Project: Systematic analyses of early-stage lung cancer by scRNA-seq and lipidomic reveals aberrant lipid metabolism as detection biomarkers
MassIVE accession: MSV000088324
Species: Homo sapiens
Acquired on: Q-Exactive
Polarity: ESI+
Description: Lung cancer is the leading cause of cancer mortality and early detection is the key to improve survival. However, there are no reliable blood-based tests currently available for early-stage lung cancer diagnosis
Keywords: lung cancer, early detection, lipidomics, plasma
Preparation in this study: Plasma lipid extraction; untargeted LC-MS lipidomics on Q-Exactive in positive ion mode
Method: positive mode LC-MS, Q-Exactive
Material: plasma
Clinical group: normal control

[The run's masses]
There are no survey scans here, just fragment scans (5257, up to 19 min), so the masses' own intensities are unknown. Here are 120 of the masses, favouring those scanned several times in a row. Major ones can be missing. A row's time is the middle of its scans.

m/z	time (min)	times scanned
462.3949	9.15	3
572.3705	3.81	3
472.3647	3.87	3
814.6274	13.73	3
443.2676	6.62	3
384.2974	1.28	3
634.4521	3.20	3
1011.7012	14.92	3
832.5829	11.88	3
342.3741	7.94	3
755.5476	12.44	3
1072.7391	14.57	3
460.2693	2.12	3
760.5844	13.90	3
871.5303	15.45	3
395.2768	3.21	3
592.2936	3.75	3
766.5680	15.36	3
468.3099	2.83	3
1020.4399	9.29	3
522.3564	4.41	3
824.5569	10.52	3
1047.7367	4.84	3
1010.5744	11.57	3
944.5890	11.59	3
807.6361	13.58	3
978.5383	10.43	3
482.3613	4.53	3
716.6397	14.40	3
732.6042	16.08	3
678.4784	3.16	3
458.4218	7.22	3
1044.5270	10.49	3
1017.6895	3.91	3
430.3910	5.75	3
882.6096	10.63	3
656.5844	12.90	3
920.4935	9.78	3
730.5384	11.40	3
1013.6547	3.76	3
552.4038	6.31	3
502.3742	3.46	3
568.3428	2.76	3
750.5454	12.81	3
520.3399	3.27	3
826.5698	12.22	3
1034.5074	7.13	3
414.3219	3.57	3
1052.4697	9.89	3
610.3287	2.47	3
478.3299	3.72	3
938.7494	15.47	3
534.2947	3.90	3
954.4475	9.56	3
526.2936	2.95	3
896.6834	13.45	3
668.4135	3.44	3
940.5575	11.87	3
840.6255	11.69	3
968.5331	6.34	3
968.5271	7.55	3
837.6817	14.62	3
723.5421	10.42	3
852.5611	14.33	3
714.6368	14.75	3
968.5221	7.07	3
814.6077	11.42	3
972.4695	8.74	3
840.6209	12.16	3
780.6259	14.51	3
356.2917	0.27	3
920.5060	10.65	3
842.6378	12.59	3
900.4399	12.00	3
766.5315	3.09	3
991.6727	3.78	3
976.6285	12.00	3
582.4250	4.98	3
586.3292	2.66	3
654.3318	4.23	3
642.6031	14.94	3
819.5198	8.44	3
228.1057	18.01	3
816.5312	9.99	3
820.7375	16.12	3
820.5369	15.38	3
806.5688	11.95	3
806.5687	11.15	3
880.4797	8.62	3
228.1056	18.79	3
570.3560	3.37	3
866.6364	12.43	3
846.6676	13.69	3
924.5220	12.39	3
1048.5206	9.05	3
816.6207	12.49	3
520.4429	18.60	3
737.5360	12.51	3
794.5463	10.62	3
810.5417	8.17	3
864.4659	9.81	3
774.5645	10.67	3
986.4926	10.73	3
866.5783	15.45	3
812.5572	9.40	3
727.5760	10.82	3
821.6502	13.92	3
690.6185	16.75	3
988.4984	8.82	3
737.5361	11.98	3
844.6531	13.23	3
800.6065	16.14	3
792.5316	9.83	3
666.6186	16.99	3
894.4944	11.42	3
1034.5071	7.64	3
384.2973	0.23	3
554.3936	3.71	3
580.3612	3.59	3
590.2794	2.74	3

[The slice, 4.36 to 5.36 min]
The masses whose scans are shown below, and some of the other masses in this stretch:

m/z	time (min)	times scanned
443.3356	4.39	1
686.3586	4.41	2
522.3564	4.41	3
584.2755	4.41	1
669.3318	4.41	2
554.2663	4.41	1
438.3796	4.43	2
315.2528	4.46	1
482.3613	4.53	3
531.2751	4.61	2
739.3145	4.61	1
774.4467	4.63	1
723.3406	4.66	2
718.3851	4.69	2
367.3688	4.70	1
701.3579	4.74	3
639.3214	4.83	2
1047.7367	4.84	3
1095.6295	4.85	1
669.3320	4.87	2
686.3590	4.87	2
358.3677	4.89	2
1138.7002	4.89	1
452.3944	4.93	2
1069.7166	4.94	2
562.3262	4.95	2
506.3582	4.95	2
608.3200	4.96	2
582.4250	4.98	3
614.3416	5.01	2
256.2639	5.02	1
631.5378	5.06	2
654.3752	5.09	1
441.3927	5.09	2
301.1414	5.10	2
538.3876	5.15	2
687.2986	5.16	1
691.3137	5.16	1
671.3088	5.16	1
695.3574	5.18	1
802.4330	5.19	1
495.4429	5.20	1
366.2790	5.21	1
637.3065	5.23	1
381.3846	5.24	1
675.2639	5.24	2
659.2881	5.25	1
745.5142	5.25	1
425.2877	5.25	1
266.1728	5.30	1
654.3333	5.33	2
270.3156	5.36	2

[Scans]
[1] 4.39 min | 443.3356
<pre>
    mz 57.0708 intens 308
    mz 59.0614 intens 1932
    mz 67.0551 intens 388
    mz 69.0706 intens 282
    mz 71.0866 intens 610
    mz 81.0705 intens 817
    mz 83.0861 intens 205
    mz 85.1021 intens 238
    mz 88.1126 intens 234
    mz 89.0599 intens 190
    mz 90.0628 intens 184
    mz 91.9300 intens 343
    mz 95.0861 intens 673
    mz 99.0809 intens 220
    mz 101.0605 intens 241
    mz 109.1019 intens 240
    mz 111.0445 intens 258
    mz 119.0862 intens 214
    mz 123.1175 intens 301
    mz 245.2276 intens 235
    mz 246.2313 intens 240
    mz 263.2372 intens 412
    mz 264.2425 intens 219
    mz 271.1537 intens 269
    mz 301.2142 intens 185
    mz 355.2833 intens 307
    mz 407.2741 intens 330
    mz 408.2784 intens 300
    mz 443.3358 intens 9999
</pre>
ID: Ion formula probably C23H48NaO6+. This ion alone may not settle the call.
Assigned peaks:
  m/z 57.0708 C4H9+
  m/z 67.0551 C5H7+
  m/z 69.0706 C5H9+
  m/z 71.0866 C5H11+
  m/z 81.0705 C6H9+
  m/z 83.0861 C6H11+
  m/z 85.1021 C6H13+
  m/z 95.0861 C7H11+
  m/z 99.0809 C6H11O+
  m/z 101.0605 C5H9O2+
  m/z 109.1019 C8H13+
  m/z 111.0445 C6H7O2+
  m/z 119.0862 C9H11+
  m/z 123.1175 C9H15+
  m/z 263.2372 C16H32NaO+
  m/z 271.1537 C12H24NaO5+
  m/z 443.3358 C23H48NaO6+ precursor

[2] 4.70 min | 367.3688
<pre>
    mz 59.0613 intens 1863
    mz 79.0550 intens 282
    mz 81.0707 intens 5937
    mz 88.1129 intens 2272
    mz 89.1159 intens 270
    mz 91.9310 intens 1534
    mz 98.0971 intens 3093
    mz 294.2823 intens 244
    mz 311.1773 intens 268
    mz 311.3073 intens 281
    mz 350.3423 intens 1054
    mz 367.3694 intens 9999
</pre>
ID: Ion formula C23H47N2O+; adduct and structure open.
Assigned peaks:
  m/z 59.0613 C2H7N2+
  m/z 79.0550 C6H7+
  m/z 81.0707 C6H9+
  m/z 88.1129 C5H14N+
  m/z 98.0971 C6H12N+
  m/z 294.2823 C19H36NO+ (C4H11N lost)
  m/z 311.3073 C19H39N2O+ (C4H8 lost)
  m/z 350.3423 C23H44NO+ (NH3 lost)
  m/z 367.3694 C23H47N2O+ precursor

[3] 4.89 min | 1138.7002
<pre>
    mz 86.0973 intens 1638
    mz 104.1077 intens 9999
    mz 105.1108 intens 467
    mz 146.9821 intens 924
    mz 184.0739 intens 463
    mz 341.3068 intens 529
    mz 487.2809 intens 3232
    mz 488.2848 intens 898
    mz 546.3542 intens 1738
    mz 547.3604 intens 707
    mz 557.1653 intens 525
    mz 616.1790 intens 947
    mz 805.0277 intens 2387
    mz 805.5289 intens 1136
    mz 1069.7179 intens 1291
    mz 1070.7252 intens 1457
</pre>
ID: By mass alone: 104.1077 C5H14NO+, 86.0973 C5H12N+.

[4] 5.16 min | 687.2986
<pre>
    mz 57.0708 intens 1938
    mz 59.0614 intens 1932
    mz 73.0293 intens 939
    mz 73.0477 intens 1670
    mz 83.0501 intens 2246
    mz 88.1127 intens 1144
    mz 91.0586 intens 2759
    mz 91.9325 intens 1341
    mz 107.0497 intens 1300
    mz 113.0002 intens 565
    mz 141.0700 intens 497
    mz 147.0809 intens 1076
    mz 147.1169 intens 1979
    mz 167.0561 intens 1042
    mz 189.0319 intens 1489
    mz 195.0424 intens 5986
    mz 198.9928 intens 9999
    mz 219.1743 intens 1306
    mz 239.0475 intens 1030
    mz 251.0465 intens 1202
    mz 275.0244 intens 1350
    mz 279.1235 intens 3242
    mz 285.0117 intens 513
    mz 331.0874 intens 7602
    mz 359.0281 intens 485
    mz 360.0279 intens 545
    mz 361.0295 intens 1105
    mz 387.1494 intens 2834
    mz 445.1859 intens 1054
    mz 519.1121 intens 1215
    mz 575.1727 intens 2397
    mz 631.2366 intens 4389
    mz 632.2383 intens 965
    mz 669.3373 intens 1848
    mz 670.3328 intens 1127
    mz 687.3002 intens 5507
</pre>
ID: Neutral losses: C4H8 to 631.2366. By mass alone: 88.1127 C5H14N+, 73.0293 C3H5O2+, 59.0614 C2H7N2+, 57.0708 C4H9+.

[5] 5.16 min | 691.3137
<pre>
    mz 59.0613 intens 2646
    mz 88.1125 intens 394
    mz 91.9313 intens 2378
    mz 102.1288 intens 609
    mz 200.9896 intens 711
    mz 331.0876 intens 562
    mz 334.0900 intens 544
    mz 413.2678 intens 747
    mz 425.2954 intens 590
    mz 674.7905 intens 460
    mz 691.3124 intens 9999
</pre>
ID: Ion formula probably C34H54NaO9P2+. This ion alone may not settle the call.

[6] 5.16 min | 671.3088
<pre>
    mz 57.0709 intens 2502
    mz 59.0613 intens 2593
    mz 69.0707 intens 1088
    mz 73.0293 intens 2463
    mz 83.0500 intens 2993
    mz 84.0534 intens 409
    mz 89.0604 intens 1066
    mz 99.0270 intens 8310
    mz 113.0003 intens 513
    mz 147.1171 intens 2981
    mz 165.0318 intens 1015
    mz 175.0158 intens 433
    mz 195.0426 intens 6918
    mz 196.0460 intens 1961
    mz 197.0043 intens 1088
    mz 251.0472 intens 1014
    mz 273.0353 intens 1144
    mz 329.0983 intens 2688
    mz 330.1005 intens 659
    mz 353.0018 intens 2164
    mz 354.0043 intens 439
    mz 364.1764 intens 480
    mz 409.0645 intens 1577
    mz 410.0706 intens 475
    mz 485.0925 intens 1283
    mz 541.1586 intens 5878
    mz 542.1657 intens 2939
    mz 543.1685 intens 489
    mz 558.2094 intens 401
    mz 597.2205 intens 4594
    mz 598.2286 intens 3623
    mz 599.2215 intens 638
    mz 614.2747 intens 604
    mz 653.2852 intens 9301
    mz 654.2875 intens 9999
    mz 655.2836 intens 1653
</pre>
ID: Ion formula probably C37H43N4O8+. This spectrum alone may not be enough to confirm it.
Assigned peaks:
  m/z 57.0709 C4H9+
  m/z 59.0613 C2H7N2+
  m/z 69.0707 C5H9+
  m/z 73.0293 C3H5O2+
  m/z 83.0500 C5H7O+
  m/z 113.0003 C3HN2O3+
  m/z 147.1171 C11H15+
  m/z 165.0318 C7H5N2O3+
  m/z 195.0426 C8H7N2O4+
  m/z 197.0043 C3H5N2O8+
  m/z 558.2094 C34H28N3O5+
  m/z 599.2215 C32H31N4O8+ (C5H12 lost)
  m/z 614.2747 C36H40NO8+ (CH3N3 lost)
  m/z 654.2875 C37H40N3O8+ (NH3 lost)
  m/z 655.2836 C36H39N4O8+ (CH4 lost)

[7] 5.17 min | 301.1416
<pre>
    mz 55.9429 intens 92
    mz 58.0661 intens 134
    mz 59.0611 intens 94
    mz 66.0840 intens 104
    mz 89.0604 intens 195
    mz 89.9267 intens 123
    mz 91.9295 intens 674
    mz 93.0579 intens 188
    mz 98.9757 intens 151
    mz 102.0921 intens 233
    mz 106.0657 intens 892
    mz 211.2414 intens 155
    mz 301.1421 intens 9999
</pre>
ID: By mass alone: 106.0657 C7H8N+, 89.0604 C4H9O2+, 59.0611 C2H7N2+, 58.0661 C3H8N+.

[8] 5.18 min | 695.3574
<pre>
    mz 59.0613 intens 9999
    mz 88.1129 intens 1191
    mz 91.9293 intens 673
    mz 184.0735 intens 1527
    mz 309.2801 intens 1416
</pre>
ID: Ion formula probably C35H57N2O8P2+. This ion alone may not settle the call.
Assigned peaks:
  m/z 59.0613 C2H7N2+
  m/z 88.1129 C5H14N+
  m/z 309.2801 C20H37O2+

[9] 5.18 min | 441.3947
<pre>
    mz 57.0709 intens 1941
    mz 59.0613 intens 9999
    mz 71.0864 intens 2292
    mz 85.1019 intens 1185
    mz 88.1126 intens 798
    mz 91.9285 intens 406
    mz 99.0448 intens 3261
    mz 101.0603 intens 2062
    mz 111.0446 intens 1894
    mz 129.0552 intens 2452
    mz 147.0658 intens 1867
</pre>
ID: Likely formula C27H52O4 ([M+H]+, ion C27H53O4+). Class: Fatty Acyls.
Assigned peaks:
  m/z 57.0709 C4H9+
  m/z 71.0864 C5H11+
  m/z 85.1019 C6H13+
  m/z 99.0448 C5H7O2+
  m/z 101.0603 C5H9O2+
  m/z 111.0446 C6H7O2+
  m/z 129.0552 C6H9O3+
  m/z 147.0658 C6H11O4+
Chance of each structure for C27H52O4 [M+H]+:
  CCCCCCCCCCCCCOC(=O)CCCCC(=O)OCCCCCCCC (in silico), p=14%
  other, p=86%

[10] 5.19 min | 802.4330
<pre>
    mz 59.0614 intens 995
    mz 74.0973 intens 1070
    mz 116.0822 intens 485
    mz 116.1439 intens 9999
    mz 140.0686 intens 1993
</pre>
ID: By mass alone: 116.1439 C7H18N+, 74.0973 C4H12N+, 59.0614 C2H7N2+.

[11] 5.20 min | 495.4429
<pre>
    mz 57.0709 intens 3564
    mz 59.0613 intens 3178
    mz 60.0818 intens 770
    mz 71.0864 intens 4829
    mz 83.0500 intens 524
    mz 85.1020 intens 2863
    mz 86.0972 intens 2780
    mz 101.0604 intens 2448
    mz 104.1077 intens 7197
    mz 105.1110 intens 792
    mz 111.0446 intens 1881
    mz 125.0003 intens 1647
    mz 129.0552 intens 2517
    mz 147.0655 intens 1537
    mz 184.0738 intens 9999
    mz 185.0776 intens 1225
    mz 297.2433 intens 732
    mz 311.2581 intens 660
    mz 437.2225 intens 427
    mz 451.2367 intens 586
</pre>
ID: By mass alone: 104.1077 C5H14NO+, 86.0972 C5H12N+, 85.1020 C6H13+, 71.0864 C5H11+, 60.0818 C3H10N+, 59.0613 C2H7N2+, 57.0709 C4H9+.

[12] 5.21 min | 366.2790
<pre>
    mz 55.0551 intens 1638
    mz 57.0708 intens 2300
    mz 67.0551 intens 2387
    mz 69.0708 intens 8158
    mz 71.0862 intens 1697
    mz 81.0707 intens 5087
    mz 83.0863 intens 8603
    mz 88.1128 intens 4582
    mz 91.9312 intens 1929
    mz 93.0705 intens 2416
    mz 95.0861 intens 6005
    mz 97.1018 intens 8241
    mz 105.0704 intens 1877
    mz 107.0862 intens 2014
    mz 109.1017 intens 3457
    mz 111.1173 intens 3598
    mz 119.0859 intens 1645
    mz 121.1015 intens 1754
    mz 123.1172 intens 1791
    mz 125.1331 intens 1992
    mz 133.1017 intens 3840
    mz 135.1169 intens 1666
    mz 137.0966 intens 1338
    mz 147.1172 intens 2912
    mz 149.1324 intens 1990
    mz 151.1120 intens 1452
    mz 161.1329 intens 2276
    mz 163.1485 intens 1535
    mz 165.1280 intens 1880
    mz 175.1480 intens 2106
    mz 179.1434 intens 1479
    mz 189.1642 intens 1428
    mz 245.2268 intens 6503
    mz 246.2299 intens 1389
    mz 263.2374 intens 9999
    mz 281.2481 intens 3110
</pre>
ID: Ion formula probably C19H41ClNO3+. This ion alone may not settle the call.
Assigned peaks:
  m/z 55.0551 C4H7+
  m/z 57.0708 C4H9+
  m/z 67.0551 C5H7+
  m/z 69.0708 C5H9+
  m/z 71.0862 C5H11+
  m/z 81.0707 C6H9+
  m/z 83.0863 C6H11+
  m/z 93.0705 C7H9+
  m/z 95.0861 C7H11+
  m/z 97.1018 C7H13+
  m/z 105.0704 C8H9+
  m/z 107.0862 C8H11+
  m/z 109.1017 C8H13+
  m/z 111.1173 C8H15+
  m/z 119.0859 C9H11+
  m/z 121.1015 C9H13+
  m/z 123.1172 C9H15+
  m/z 125.1331 C9H17+
  m/z 133.1017 C10H13+
  m/z 135.1169 C10H15+
  m/z 137.0966 C9H13O+
  m/z 147.1172 C11H15+
  m/z 149.1324 C11H17+
  m/z 151.1120 C10H15O+
  m/z 161.1329 C12H17+
  m/z 163.1485 C12H19+
  m/z 165.1280 C11H17O+
  m/z 175.1480 C13H19+
  m/z 179.1434 C12H19O+
  m/z 189.1642 C14H21+

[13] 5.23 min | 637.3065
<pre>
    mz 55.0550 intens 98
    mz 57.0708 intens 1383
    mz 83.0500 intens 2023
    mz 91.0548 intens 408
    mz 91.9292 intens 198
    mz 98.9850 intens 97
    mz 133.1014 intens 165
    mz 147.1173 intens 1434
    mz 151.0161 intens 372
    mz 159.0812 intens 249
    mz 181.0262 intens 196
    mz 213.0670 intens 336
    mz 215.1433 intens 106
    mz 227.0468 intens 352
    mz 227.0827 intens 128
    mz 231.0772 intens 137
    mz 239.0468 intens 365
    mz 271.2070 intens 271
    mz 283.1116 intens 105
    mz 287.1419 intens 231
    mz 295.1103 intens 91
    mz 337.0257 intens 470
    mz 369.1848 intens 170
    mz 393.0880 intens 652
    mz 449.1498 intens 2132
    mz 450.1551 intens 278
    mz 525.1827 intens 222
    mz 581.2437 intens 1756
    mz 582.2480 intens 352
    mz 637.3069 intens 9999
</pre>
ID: Ion formula probably C33H51O8P2+.
Assigned peaks:
  m/z 55.0550 C4H7+
  m/z 57.0708 C4H9+
  m/z 83.0500 C5H7O+
  m/z 91.0548 C7H7+
  m/z 98.9850 H4O4P+
  m/z 133.1014 C10H13+
  m/z 147.1173 C11H15+
  m/z 151.0161 C4H8O4P+
  m/z 159.0812 C11H11O+
  m/z 181.0262 C5H10O5P+
  m/z 213.0670 C10H14O3P+
  m/z 215.1433 C15H19O+
  m/z 227.0468 C10H12O4P+
  m/z 227.0827 C11H16O3P+
  m/z 271.2070 C19H27O+
  m/z 287.1419 C14H24O4P+
  m/z 369.1848 C19H30O5P+
  m/z 393.0880 C15H23O8P2+
  m/z 449.1498 C19H31O8P2+
  m/z 525.1827 C25H35O8P2+
  m/z 581.2437 C29H43O8P2+ (C4H8 lost)
  m/z 637.3069 C33H51O8P2+ precursor

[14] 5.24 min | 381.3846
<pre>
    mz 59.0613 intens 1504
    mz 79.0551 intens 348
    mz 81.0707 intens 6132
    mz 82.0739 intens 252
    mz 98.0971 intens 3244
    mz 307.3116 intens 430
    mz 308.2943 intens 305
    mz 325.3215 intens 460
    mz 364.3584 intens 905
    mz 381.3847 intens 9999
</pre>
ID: Likely formula C24H48N2O ([M+H]+, ion C24H49N2O+).
Assigned peaks:
  m/z 59.0613 C2H7N2+
  m/z 79.0551 C6H7+
  m/z 81.0707 C6H9+
  m/z 98.0971 C6H12N+
  m/z 307.3116 C20H39N2+ (C4H10O lost)
  m/z 308.2943 C20H38NO+ (C4H11N lost)
  m/z 325.3215 C20H41N2O+ (C4H8 lost)
  m/z 364.3584 C24H46NO+ (NH3 lost)
  m/z 381.3847 C24H49N2O+ precursor

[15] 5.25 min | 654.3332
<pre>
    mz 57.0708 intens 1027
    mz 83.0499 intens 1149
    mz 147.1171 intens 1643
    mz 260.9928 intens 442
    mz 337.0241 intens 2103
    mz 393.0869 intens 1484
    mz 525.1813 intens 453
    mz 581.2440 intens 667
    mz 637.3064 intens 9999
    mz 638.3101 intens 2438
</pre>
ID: [M+NH4]+ of C33H50O8P2; best candidate, uncertain: CC(C)(C)c1ccc(OP2(=O)OCC3(CO2)COP(=O)(Oc2ccc(C(C)(C)C)cc2C(C)(C)C)OC3)c(C(C)(C)C)c1.
Assigned peaks:
  m/z 57.0708 C4H9+
  m/z 83.0499 C5H7O+
  m/z 147.1171 C11H15+
  m/z 260.9928 C5H11O8P2+
  m/z 393.0869 C15H23O8P2+
  m/z 525.1813 C25H35O8P2+
  m/z 581.2440 C29H43O8P2+ (C4H11N lost)
  m/z 637.3064 C33H51O8P2+ (NH3 lost)
Chance of each structure for C33H50O8P2 [M+NH4]+:
  CC(C)(C)c1ccc(OP2(=O)OCC3(CO2)COP(=O)(Oc2ccc(C(C)(C)C)cc2C(C)(C)C)OC3)c(C(C)(C)C)c1, p=63%
  other, p=37%

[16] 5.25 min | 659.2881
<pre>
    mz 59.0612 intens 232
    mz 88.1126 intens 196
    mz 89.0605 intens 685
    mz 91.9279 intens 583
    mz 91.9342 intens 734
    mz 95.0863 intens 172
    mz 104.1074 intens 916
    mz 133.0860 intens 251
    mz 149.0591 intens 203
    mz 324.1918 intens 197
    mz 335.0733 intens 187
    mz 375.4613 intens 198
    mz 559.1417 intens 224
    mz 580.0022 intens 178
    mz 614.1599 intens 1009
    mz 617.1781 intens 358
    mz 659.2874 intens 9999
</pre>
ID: Appears at about the same time as scan 15, and together they fit one molecule, C33H50O8P2, as [M+NH4]+ there and [M+Na]+ here. That would make the ion C33H50NaO8P2+.

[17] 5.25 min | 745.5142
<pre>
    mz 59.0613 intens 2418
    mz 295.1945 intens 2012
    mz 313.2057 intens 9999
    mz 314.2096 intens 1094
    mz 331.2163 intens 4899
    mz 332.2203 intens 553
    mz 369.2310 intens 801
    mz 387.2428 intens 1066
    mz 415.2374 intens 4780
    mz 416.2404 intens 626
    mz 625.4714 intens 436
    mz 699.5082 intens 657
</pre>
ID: By mass alone: 59.0613 C2H7N2+. Tentative formulas, best first: C46H69N2O6+, score 0.10.

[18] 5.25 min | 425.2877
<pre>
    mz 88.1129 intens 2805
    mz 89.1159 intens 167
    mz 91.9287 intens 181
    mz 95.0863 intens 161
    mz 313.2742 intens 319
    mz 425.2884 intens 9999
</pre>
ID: By mass alone: 95.0863 C7H11+, 88.1129 C5H14N+.

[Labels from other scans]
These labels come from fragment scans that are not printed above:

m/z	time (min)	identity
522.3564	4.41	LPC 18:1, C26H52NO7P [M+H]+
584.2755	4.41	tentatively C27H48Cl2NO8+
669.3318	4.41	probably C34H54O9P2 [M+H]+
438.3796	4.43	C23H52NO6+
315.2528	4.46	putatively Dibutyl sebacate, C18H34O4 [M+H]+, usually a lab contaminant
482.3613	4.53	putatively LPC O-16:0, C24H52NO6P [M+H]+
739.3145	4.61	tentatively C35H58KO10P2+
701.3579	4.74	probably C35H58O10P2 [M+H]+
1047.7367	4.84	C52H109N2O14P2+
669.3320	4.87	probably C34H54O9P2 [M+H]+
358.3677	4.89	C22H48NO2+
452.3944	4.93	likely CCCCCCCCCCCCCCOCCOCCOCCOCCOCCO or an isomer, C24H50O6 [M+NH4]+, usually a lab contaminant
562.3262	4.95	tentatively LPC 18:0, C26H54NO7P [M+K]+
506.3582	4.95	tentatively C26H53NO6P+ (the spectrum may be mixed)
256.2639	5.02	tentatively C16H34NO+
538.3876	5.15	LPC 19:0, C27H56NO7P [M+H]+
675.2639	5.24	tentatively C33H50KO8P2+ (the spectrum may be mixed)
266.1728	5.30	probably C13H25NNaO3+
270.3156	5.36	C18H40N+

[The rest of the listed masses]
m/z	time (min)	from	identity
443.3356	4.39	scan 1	tentatively C23H48NaO6+
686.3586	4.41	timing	probably [M+NH4]+ of the molecule that gives 669.3318 (C34H54O9P2)
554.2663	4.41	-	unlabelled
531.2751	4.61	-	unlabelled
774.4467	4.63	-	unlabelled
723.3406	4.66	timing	probably [M+Na]+ of the molecule that gives 701.3579 (C35H58O10P2)
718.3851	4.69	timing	probably [M+NH4]+ of the molecule that gives 701.3579 (C35H58O10P2)
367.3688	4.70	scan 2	C23H47N2O+
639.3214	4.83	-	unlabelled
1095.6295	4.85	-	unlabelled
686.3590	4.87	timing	probably [M+NH4]+ of the molecule that gives 669.3320 (C34H54O9P2)
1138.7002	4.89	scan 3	unlabelled
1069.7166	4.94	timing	probably [2M+Na]+ of the molecule that gives 562.3262 (tentatively LPC 18:0)
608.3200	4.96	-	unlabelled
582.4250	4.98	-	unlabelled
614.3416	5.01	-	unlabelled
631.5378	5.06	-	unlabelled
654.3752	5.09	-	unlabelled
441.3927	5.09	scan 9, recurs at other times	probably C27H52O4 [M+H]+ (perhaps background, or a peak's tail)
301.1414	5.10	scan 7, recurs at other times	unlabelled (perhaps background, or a peak's tail)
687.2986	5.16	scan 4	unlabelled
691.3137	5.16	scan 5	tentatively C34H54NaO9P2+
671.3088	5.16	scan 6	tentatively C37H43N4O8+
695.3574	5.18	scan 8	tentatively C35H57N2O8P2+
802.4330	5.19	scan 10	unlabelled
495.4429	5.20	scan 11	unlabelled
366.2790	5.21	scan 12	tentatively C19H41ClNO3+
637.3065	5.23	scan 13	tentatively C33H51O8P2+
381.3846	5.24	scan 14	probably C24H48N2O [M+H]+
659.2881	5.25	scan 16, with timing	probably [M+Na]+ of the molecule that gives 654.3333 (C33H50O8P2), usually a lab contaminant
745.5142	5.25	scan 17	unlabelled
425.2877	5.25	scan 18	unlabelled
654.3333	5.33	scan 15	tentatively CC(C)(C)c1ccc(OP2(=O)OCC3(CO2)COP(=O)(Oc2ccc(C(C)(C)C)cc2C(C)(C)C)OC3)c(C(C)(C)C)c1, C33H50O8P2 [M+NH4]+, usually a lab contaminant

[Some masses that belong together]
- At 4.41 min, 2 masses probably come from one molecule, C34H54O9P2: 669.3318 [M+H]+ and 686.3586 [M+NH4]+.
- At 4.74 min, 3 masses probably come from one molecule, C35H58O10P2: 701.3579 [M+H]+, 723.3406 [M+Na]+ and 718.3851 [M+NH4]+.
- At 4.87 min, 2 masses probably come from one molecule, C34H54O9P2: 669.3320 [M+H]+ and 686.3590 [M+NH4]+.
- At 4.95 min, 2 masses probably come from one molecule, tentatively LPC 18:0 (C26H54NO7P): 562.3262 [M+K]+ and 1069.7166 [2M+Na]+.
- At 5.33 min, 2 masses probably come from one molecule, tentatively CC(C)(C)c1ccc(OP2(=O)OCC3(CO2)COP(=O)(Oc2ccc(C(C)(C)C)cc2C(C)(C)C)OC3)c(C(C)(C)C)c1 (C33H50O8P2), usually a lab contaminant: 654.3333 [M+NH4]+ and 659.2881 [M+Na]+.